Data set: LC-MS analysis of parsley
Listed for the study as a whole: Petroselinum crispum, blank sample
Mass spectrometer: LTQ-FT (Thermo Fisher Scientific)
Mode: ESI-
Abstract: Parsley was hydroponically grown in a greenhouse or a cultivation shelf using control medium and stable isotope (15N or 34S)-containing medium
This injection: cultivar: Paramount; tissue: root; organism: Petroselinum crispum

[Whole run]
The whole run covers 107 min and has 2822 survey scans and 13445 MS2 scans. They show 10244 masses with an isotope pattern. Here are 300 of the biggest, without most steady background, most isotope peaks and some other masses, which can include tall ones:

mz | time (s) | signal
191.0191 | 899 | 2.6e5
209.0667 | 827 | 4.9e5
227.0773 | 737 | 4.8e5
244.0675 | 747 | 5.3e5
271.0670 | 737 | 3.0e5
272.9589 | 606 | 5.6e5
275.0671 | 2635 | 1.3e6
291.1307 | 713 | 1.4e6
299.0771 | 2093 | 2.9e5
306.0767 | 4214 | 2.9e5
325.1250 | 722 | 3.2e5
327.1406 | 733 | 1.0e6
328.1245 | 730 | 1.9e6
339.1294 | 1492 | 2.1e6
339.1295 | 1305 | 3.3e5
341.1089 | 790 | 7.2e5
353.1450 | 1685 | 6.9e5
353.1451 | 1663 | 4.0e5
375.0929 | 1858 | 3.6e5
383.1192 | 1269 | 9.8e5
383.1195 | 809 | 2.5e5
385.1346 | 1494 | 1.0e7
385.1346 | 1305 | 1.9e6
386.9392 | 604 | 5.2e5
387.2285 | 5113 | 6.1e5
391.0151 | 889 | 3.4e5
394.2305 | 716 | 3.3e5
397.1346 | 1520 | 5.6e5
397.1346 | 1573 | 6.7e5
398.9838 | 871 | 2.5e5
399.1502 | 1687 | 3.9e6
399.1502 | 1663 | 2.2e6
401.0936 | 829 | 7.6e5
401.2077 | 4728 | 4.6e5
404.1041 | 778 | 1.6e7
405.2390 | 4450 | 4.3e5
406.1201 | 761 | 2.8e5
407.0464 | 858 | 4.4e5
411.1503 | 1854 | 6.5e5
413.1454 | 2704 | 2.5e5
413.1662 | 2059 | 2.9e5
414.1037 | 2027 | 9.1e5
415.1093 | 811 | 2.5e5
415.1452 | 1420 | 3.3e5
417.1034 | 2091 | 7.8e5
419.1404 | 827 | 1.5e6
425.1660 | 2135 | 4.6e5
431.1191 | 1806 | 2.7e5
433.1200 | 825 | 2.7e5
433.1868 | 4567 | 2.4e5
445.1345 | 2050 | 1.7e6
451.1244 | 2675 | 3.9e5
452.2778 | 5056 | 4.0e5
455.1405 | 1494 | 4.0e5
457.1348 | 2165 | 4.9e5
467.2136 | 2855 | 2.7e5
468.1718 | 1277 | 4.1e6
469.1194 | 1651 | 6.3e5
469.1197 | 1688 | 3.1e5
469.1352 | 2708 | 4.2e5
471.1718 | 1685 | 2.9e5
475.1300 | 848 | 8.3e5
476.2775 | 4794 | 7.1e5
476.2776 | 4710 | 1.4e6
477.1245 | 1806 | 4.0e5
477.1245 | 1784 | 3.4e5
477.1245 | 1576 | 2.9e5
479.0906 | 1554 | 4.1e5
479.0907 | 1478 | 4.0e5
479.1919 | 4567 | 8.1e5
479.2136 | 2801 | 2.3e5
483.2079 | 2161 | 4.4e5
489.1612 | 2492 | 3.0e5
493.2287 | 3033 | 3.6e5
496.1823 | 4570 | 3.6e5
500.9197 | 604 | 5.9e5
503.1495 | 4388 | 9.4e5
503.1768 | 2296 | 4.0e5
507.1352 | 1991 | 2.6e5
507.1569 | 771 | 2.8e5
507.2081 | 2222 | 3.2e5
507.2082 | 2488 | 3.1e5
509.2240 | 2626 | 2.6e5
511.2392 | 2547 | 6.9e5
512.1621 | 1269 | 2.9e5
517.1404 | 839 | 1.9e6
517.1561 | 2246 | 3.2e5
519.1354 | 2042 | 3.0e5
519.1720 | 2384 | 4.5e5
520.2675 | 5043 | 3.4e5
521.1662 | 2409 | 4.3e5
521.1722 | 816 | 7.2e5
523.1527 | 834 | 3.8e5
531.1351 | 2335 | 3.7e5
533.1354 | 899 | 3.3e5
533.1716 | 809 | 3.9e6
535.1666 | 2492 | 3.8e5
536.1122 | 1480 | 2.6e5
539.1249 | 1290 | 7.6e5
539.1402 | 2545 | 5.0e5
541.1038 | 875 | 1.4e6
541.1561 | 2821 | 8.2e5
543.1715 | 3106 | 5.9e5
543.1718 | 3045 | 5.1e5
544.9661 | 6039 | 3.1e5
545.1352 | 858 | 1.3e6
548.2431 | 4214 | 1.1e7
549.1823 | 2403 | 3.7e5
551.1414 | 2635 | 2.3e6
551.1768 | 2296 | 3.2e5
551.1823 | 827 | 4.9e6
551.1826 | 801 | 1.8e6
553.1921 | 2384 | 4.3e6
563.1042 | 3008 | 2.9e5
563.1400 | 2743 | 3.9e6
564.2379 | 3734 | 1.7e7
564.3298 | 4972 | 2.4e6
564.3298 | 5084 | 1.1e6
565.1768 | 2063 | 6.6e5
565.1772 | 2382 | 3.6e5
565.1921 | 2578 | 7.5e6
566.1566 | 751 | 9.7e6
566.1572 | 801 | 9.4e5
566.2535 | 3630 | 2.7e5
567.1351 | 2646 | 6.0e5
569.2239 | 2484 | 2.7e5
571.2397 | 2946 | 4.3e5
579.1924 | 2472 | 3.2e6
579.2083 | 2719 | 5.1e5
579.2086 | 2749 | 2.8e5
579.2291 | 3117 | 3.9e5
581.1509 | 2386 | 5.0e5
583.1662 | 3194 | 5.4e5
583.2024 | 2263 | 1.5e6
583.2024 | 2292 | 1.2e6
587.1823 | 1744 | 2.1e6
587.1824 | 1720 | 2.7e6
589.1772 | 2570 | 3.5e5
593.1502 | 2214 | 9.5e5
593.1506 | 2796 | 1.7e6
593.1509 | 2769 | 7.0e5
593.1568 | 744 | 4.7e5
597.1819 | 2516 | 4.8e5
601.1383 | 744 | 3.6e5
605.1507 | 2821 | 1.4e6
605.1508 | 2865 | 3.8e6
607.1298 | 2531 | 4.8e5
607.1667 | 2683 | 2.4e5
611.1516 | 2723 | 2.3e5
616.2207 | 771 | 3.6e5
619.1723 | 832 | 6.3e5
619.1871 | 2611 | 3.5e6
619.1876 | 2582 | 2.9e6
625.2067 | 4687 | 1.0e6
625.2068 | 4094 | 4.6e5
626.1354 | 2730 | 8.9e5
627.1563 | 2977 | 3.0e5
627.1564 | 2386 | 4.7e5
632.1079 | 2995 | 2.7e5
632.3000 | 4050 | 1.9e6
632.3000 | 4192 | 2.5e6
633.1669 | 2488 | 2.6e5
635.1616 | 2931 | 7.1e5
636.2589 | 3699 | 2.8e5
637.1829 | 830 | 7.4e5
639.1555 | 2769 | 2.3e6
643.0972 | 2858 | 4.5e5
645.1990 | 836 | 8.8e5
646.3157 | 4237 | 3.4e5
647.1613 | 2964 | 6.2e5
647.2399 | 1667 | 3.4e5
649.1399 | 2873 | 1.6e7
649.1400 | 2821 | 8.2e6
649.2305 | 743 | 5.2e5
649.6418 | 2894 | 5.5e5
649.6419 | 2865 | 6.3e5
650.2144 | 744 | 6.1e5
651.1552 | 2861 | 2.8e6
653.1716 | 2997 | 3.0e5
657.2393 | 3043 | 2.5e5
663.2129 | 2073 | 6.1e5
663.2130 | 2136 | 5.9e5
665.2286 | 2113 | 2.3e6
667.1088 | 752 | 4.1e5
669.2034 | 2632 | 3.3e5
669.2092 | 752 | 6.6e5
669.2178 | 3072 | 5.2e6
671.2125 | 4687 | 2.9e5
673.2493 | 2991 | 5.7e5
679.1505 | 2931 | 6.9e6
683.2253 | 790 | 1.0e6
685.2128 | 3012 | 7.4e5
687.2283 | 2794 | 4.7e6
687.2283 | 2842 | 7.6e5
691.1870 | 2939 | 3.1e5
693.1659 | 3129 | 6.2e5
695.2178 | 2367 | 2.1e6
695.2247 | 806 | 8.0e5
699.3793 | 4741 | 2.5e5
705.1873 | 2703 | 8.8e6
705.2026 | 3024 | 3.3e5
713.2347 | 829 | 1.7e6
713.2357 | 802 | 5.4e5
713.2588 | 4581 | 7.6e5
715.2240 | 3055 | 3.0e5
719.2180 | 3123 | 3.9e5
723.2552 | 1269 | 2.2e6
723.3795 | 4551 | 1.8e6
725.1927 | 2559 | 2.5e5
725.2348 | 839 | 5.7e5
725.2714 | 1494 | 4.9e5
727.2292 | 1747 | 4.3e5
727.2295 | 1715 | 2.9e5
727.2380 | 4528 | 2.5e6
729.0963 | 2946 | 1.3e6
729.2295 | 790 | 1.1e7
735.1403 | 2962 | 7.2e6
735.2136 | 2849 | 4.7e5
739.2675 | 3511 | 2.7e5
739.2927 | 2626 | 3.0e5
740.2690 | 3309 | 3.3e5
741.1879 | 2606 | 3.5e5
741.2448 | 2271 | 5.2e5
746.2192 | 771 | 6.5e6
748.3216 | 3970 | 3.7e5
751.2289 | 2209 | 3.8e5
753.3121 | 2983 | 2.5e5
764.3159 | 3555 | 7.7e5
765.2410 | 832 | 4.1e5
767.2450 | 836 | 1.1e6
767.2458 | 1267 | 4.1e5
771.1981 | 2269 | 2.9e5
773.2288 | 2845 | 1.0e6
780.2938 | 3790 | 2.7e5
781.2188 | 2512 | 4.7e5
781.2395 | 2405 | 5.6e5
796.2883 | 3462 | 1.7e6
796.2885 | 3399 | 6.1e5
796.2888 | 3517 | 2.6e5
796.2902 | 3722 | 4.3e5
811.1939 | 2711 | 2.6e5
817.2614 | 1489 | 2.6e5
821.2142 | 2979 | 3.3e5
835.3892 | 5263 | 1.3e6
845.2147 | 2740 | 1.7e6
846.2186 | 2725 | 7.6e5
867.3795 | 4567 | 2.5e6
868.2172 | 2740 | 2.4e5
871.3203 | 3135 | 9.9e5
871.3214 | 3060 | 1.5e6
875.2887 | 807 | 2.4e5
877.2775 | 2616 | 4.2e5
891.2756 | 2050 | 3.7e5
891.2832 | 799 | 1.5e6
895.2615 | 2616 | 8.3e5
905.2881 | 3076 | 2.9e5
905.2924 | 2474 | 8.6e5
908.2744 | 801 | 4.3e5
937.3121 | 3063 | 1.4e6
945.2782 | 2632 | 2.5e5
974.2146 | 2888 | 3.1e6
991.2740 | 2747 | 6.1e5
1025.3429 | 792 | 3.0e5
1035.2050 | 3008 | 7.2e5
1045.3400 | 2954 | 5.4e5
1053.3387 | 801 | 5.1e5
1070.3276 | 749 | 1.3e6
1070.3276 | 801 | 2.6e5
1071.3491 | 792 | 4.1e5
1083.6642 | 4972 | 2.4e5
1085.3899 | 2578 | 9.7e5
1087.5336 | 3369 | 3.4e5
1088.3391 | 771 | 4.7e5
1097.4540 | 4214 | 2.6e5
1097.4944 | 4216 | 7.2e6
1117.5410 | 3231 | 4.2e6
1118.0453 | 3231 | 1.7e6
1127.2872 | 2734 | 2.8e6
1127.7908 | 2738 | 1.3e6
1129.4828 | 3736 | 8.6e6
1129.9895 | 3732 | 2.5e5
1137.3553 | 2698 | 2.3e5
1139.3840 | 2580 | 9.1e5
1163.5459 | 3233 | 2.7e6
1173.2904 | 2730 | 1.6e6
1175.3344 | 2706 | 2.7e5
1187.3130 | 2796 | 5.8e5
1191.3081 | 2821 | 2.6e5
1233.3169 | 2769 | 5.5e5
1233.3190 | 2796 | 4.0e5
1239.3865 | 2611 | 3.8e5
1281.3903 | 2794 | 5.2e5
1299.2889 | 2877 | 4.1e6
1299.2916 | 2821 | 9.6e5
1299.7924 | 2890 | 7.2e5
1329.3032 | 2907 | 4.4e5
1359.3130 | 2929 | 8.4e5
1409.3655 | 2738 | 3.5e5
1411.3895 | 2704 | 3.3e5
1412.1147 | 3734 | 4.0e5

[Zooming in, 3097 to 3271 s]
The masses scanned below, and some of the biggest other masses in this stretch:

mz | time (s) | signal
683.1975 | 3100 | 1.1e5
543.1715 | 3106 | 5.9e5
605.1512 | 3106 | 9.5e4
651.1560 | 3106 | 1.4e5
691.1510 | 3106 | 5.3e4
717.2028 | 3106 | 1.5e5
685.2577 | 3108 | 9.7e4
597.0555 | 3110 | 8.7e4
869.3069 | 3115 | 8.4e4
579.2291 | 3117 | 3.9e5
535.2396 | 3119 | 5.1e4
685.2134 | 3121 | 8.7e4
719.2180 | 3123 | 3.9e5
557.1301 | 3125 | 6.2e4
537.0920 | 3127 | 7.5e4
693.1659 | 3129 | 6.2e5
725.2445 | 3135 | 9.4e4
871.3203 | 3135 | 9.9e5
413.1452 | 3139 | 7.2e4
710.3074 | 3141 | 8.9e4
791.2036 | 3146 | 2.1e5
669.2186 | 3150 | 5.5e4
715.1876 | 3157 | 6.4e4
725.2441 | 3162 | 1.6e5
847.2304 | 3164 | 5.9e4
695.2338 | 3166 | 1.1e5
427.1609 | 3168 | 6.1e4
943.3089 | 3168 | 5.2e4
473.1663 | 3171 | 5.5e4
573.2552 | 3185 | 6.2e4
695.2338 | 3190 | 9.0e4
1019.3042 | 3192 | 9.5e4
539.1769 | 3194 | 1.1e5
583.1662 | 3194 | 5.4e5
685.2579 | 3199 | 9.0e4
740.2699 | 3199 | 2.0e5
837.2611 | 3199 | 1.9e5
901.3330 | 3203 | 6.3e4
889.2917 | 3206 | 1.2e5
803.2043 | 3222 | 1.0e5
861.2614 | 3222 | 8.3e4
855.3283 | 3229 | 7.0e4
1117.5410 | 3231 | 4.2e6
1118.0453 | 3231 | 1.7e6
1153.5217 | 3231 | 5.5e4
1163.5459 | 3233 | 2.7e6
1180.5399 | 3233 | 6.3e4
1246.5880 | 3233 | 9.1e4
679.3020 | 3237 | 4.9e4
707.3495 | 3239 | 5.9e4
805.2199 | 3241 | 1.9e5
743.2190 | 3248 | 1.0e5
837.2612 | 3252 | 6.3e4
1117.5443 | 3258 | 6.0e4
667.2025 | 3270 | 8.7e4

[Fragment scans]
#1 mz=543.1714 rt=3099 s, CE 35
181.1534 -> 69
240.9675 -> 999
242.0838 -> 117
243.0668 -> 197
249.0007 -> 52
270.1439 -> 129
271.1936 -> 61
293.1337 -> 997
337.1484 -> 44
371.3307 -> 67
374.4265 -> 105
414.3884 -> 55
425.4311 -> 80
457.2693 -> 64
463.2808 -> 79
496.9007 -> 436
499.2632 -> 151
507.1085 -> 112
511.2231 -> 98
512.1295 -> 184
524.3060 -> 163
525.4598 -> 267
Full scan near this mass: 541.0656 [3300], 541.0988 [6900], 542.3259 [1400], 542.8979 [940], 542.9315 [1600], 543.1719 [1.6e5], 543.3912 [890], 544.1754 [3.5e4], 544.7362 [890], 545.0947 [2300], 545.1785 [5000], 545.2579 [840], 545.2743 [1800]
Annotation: Tentative composition C24H31O14-. Estimated probability 0.57.
Assigned peaks: 243.0668 C14H11O4-; 293.1337 C23H17-

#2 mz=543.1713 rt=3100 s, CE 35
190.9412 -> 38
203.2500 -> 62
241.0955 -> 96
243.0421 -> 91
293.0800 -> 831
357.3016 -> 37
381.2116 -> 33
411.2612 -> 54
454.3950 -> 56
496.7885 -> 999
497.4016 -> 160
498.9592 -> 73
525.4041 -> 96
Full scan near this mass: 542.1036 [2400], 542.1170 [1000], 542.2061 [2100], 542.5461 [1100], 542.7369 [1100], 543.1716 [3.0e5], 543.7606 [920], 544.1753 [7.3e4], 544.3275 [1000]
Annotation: Tentative composition C24H31O14-. A better scan would help confirm this. Some main peaks are unassigned, so the spectrum may be mixed.

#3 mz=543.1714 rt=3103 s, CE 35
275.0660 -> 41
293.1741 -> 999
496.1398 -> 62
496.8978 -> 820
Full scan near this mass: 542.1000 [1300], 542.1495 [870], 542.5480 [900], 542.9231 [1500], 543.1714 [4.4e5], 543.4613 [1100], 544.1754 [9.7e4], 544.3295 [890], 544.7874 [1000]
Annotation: Tentative composition C24H31O14-. A better scan would help confirm this.

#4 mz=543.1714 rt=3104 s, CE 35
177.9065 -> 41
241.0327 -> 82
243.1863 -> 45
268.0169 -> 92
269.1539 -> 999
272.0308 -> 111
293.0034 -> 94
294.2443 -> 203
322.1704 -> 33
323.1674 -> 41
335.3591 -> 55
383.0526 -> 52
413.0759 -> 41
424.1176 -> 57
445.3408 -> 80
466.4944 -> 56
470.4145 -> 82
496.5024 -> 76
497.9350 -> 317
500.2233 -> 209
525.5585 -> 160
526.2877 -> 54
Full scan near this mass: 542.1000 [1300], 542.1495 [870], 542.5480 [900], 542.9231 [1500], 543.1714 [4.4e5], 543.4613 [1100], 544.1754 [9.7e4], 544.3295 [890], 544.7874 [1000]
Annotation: Tentative composition C24H31O14-. A better scan would help confirm this.

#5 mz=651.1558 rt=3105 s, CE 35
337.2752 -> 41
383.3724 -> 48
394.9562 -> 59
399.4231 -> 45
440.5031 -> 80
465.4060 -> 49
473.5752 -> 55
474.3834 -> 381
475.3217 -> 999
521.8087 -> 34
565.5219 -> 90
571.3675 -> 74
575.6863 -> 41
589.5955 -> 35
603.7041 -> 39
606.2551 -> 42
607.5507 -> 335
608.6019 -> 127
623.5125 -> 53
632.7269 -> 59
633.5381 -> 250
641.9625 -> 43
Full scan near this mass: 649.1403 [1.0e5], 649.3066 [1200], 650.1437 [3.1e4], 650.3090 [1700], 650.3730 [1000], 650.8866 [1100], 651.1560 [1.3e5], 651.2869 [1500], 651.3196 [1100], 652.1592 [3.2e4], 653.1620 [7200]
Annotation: Tentative composition C29H31O17-. Another ion of the same compound would help confirm this. Some main peaks are unassigned, so the spectrum may be mixed.

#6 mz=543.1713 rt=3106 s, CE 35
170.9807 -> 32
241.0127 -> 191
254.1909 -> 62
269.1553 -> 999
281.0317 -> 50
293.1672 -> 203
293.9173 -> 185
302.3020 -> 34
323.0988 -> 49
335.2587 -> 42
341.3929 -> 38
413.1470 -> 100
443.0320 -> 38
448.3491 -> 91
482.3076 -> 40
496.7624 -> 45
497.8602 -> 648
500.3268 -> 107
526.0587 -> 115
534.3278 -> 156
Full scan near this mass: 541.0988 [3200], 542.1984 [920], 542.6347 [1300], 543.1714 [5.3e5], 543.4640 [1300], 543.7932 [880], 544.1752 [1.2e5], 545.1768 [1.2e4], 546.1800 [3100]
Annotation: Tentative composition C24H31O14-. A better scan would help confirm this. Some main peaks are unassigned, so the spectrum may be mixed.

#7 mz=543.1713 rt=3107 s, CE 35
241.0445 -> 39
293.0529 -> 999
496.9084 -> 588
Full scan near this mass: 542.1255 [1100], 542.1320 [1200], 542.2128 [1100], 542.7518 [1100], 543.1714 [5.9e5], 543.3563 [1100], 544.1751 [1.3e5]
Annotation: Tentative composition C24H31O14-. A better scan would help confirm this.

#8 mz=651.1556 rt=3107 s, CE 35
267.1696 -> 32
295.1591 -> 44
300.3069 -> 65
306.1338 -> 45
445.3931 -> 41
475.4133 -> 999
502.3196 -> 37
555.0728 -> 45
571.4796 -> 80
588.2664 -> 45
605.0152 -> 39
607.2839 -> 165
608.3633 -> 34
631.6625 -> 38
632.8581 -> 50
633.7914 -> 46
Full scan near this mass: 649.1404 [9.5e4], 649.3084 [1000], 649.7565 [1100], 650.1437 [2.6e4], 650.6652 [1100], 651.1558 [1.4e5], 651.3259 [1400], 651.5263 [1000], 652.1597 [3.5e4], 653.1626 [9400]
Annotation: The ion is C29H31O17-. Another ion of the same compound would help confirm this. Some main peaks are unassigned, so the spectrum may be mixed.

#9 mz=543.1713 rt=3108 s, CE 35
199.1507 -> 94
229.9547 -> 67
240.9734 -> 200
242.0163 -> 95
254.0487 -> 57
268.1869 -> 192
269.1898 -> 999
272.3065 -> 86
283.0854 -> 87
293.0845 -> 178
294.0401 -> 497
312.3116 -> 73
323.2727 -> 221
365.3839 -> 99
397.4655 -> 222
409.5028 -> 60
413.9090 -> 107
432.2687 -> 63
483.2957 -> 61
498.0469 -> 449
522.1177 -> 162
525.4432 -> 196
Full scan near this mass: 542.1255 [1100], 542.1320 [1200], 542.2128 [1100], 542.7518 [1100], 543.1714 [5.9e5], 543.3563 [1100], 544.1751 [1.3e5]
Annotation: Tentative composition C24H31O14-. A better scan would help confirm this. Some main peaks are unassigned, so the spectrum may be mixed.

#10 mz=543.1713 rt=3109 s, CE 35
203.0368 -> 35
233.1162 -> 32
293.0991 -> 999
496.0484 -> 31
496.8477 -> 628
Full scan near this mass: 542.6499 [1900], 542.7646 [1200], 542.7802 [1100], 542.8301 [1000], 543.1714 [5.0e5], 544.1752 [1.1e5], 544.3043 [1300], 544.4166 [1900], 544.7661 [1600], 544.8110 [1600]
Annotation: Tentative composition C24H31O14-. A better scan would help confirm this.

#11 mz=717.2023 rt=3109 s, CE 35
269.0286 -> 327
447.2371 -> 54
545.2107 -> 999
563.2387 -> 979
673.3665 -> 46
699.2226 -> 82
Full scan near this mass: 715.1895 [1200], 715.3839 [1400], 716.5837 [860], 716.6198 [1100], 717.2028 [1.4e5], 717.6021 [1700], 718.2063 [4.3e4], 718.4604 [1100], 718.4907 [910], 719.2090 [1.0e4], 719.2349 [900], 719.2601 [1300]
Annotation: Candidate ion formulas, none certain: C28H38N4O16P-, score 0.10.

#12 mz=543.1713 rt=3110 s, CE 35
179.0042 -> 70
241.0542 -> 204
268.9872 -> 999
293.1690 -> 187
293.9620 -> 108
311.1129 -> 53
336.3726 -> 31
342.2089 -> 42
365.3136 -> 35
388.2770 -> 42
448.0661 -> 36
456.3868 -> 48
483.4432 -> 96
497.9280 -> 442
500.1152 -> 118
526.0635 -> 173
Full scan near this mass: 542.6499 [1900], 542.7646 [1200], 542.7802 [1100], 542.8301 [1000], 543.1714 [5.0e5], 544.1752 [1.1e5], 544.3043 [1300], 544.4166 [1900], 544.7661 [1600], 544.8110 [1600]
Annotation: Tentative composition C24H31O14-. A better scan would help confirm this. Some main peaks are unassigned, so the spectrum may be mixed.

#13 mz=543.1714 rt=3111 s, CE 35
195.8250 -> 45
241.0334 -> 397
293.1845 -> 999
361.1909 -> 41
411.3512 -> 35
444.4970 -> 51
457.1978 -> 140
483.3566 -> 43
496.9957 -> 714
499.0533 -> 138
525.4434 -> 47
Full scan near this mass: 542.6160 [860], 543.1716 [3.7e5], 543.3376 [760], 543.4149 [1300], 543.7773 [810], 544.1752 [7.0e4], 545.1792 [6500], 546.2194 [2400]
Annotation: Tentative composition C24H31O14-. A better scan would help confirm this. Some main peaks are unassigned, so the spectrum may be mixed.

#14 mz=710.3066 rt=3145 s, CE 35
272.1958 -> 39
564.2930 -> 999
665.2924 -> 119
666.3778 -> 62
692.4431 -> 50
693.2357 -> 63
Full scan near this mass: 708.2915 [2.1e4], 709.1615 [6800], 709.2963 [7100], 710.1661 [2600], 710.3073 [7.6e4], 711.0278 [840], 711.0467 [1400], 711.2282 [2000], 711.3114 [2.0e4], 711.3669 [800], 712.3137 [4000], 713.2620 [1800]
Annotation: Candidate ion formulas, none certain: C41H45FN3O5S-, score 0.19.

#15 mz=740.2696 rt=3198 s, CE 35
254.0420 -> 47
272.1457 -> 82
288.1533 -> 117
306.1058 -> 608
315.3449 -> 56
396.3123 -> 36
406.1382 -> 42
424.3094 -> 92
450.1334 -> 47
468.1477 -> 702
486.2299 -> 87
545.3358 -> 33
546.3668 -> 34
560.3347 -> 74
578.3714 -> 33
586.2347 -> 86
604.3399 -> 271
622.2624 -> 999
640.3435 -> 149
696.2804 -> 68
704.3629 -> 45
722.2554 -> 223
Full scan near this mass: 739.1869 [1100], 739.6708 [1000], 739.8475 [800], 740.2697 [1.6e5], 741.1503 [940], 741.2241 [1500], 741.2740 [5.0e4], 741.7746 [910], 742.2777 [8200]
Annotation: Ion C39H46BrF3N3O3-; neutral C39H47BrF3N3O3, RDBE 16; structure open.
Assigned peaks: 450.1334 C26H19F3NO3-; 604.3399 C38H45F3NO2- (loss of CHBrN2O); 696.2804 C38H46BrF3N3O- (loss of CO2); 722.2554 C39H44BrF3N3O2- (loss of H2O)

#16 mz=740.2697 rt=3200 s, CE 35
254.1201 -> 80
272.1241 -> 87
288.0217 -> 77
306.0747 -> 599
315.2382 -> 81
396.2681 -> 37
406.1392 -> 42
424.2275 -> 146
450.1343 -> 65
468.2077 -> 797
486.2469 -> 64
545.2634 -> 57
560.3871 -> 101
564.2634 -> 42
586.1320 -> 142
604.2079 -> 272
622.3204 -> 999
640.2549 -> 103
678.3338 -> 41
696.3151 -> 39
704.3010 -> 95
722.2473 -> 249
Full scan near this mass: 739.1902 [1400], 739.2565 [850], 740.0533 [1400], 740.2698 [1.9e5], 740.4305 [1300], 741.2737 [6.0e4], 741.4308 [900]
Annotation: Unknown.

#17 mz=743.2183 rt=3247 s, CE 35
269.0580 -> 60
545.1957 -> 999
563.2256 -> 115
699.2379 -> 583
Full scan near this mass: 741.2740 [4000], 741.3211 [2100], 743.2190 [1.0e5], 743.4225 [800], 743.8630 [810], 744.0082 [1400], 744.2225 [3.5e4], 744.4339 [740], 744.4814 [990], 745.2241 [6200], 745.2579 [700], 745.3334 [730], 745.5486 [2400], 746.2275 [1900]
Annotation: Candidate ion formulas, none certain: C29H44O20P-, score 0.32; C30H40N4O16P-, score 0.08.

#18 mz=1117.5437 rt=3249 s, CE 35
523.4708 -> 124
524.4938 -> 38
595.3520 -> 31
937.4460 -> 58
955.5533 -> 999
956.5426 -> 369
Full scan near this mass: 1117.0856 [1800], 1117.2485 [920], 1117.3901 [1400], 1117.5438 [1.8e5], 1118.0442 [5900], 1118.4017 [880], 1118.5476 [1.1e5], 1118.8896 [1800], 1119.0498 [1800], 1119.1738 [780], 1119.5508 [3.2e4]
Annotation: Tentative composition C54H85O24-. A better scan would help confirm this.

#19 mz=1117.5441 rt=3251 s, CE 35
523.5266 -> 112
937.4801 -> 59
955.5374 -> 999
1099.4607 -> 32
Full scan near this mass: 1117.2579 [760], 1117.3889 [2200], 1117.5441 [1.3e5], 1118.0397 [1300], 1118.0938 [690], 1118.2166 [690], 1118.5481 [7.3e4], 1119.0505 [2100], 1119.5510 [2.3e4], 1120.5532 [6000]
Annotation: Tentative composition C54H85O24-. A better scan would help confirm this.

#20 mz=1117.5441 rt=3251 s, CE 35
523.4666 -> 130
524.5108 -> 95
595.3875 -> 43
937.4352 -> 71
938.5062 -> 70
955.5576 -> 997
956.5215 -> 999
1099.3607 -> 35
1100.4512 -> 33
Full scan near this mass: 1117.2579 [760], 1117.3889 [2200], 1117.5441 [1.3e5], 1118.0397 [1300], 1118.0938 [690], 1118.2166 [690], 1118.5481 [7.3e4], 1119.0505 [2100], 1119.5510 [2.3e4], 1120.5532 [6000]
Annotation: Tentative composition C54H85O24-. A better scan would help confirm this.

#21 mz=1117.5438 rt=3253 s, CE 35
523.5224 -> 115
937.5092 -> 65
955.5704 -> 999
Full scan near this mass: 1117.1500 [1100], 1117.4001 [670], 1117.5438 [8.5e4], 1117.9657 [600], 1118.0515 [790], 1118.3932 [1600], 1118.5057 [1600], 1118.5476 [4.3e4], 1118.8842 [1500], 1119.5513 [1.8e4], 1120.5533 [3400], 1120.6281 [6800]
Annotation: Tentative composition C54H85O24-. A better scan would help confirm this.

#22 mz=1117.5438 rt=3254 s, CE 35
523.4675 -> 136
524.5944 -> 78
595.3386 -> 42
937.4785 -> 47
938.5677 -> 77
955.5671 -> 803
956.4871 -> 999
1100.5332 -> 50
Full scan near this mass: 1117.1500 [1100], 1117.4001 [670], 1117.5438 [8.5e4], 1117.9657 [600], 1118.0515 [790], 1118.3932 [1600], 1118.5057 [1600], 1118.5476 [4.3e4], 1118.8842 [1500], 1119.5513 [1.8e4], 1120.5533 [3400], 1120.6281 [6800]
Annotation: Likely formula C54H86O24 ([M-H]-, ion C54H85O24-). Estimated probability 0.74.
Ranked candidates for C54H86O24 [M-H]-: Calendulaglycoside A, CC1(C)CCC2(C(=O)OC3OC(CO)C(O)C(O)C3O)CCC3(C)C(=CCC4C5(C)CCC(OC6OC(C(=O)O)C(O)C(OC7OC(CO)C(O)C(O)C7O)C6OC6OC(CO)C(O)C(O)C6O)C(C)(C)C5CCC43C)C2C1 (0.17); CC1(C)CCC2(C(=O)OC3OC(CO)C(O)C(O)C3O)CCC3(C)C(=CCC4C5(C)CCC(OC6OC(C(=O)O)C(OC7OC(CO)C(O)C(O)C7O)C(O)C6OC6OC(CO)C(O)C(O)C6O)C(C)(C)C5CCC43C)C2C1 (0.05); Sandrosaponin IX, CC1(C)CCC2(C(=O)OC3OC(CO)C(O)C(O)C3O)CCC3(C)C(=CCC4C5(C)CCC(OC6OC(C(=O)O)C(O)C(O)C6OC6OC(CO)C(O)C(O)C6OC6OC(CO)C(O)C(O)C6O)C(C)(C)C5CCC43C)C2C1 (0.04); none of these (0.74)
Assigned peaks: 937.4785 C48H73O18- (loss of C6H12O6); 955.5671 C50H83O17- (loss of C4H2O7); 956.4871 C44H76O22-•

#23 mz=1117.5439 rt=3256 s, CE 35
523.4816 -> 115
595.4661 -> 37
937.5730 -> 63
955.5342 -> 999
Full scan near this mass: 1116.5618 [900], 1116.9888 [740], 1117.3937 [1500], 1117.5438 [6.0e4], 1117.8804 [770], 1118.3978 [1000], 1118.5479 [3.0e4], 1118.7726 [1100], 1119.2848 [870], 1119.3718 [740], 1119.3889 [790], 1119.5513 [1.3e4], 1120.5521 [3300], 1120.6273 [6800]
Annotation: Tentative composition C54H85O24-. A better scan would help confirm this.

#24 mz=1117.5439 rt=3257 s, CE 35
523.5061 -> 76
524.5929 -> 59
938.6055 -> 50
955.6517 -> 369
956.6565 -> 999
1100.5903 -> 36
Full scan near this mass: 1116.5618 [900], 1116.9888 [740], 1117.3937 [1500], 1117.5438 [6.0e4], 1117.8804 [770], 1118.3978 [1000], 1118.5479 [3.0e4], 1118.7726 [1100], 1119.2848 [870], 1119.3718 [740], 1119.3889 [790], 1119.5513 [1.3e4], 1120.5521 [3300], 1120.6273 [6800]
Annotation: Tentative composition C54H85O24-. A better scan would help confirm this. Some main peaks are unassigned, so the spectrum may be mixed.

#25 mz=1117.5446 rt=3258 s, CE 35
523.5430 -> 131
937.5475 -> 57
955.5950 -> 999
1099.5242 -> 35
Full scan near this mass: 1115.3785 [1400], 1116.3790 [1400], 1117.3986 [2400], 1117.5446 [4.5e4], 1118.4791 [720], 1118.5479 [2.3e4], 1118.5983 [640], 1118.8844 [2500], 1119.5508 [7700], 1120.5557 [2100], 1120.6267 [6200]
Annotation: Tentative composition C54H85O24-. A better scan would help confirm this. Some main peaks are unassigned, so the spectrum may be mixed.

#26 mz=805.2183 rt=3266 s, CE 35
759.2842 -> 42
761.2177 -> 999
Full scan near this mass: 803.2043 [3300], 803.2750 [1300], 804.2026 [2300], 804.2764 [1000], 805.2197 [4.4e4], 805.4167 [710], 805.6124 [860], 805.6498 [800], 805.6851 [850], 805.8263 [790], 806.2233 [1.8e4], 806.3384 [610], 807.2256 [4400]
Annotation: Tentative composition C37H41O20-. A better scan would help confirm this.

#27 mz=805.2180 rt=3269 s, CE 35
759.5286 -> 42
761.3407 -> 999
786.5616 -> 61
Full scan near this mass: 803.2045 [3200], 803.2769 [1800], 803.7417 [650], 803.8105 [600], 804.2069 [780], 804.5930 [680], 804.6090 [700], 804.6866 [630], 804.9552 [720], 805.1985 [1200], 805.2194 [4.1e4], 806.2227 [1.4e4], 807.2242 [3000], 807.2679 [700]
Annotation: Tentative composition C37H41O20-. A better scan would help confirm this. Some main peaks are unassigned, so the spectrum may be mixed.

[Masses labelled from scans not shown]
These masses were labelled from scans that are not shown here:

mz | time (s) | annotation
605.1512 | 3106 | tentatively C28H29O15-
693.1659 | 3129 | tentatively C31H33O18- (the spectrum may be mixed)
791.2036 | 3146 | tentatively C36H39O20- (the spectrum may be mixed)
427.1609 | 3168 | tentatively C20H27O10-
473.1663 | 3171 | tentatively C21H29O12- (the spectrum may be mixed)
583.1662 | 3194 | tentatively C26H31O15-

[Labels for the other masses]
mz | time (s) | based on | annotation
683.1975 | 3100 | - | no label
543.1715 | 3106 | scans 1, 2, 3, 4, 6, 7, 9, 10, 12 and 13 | tentatively C24H31O14-
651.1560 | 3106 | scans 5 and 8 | tentatively C29H31O17- (the spectrum may be mixed)
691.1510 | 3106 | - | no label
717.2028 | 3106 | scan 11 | no label
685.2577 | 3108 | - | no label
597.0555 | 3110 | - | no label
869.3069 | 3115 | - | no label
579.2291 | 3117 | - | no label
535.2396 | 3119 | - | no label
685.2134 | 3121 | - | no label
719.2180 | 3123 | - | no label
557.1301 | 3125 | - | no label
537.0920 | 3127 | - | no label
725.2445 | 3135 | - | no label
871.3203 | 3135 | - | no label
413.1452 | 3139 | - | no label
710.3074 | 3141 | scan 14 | no label
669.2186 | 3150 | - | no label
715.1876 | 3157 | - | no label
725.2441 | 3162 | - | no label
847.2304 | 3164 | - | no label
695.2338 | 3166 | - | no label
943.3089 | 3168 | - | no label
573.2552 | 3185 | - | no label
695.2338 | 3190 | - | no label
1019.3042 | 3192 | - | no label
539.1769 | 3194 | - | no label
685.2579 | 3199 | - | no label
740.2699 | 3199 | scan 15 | C39H46BrF3N3O3-
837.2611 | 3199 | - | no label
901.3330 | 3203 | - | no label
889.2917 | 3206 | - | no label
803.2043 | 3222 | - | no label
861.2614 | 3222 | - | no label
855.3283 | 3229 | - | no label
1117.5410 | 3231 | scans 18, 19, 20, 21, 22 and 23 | probably C54H86O24 [M-H]-
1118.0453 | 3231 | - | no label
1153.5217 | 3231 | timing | probably [M+Cl]- of the molecule that gives 1117.5410 (C54H86O24)
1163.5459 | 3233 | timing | probably [M+HCOO]- of the molecule that gives 1117.5410 (C54H86O24)
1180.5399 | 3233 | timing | probably [M+NO3]- of the molecule that gives 1117.5410 (C54H86O24)
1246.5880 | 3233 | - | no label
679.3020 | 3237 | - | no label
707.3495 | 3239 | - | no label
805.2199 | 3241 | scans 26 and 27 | tentatively C37H41O20-
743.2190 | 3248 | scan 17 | no label
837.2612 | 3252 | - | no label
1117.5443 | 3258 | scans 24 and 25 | tentatively C54H85O24- (the spectrum may be mixed)
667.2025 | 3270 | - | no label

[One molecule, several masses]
- At 3231 s, 4 masses probably come from one molecule, C54H86O24: 1117.5410 [M-H]-, 1163.5459 [M+HCOO]-, 1153.5217 [M+Cl]- and 1180.5399 [M+NO3]-.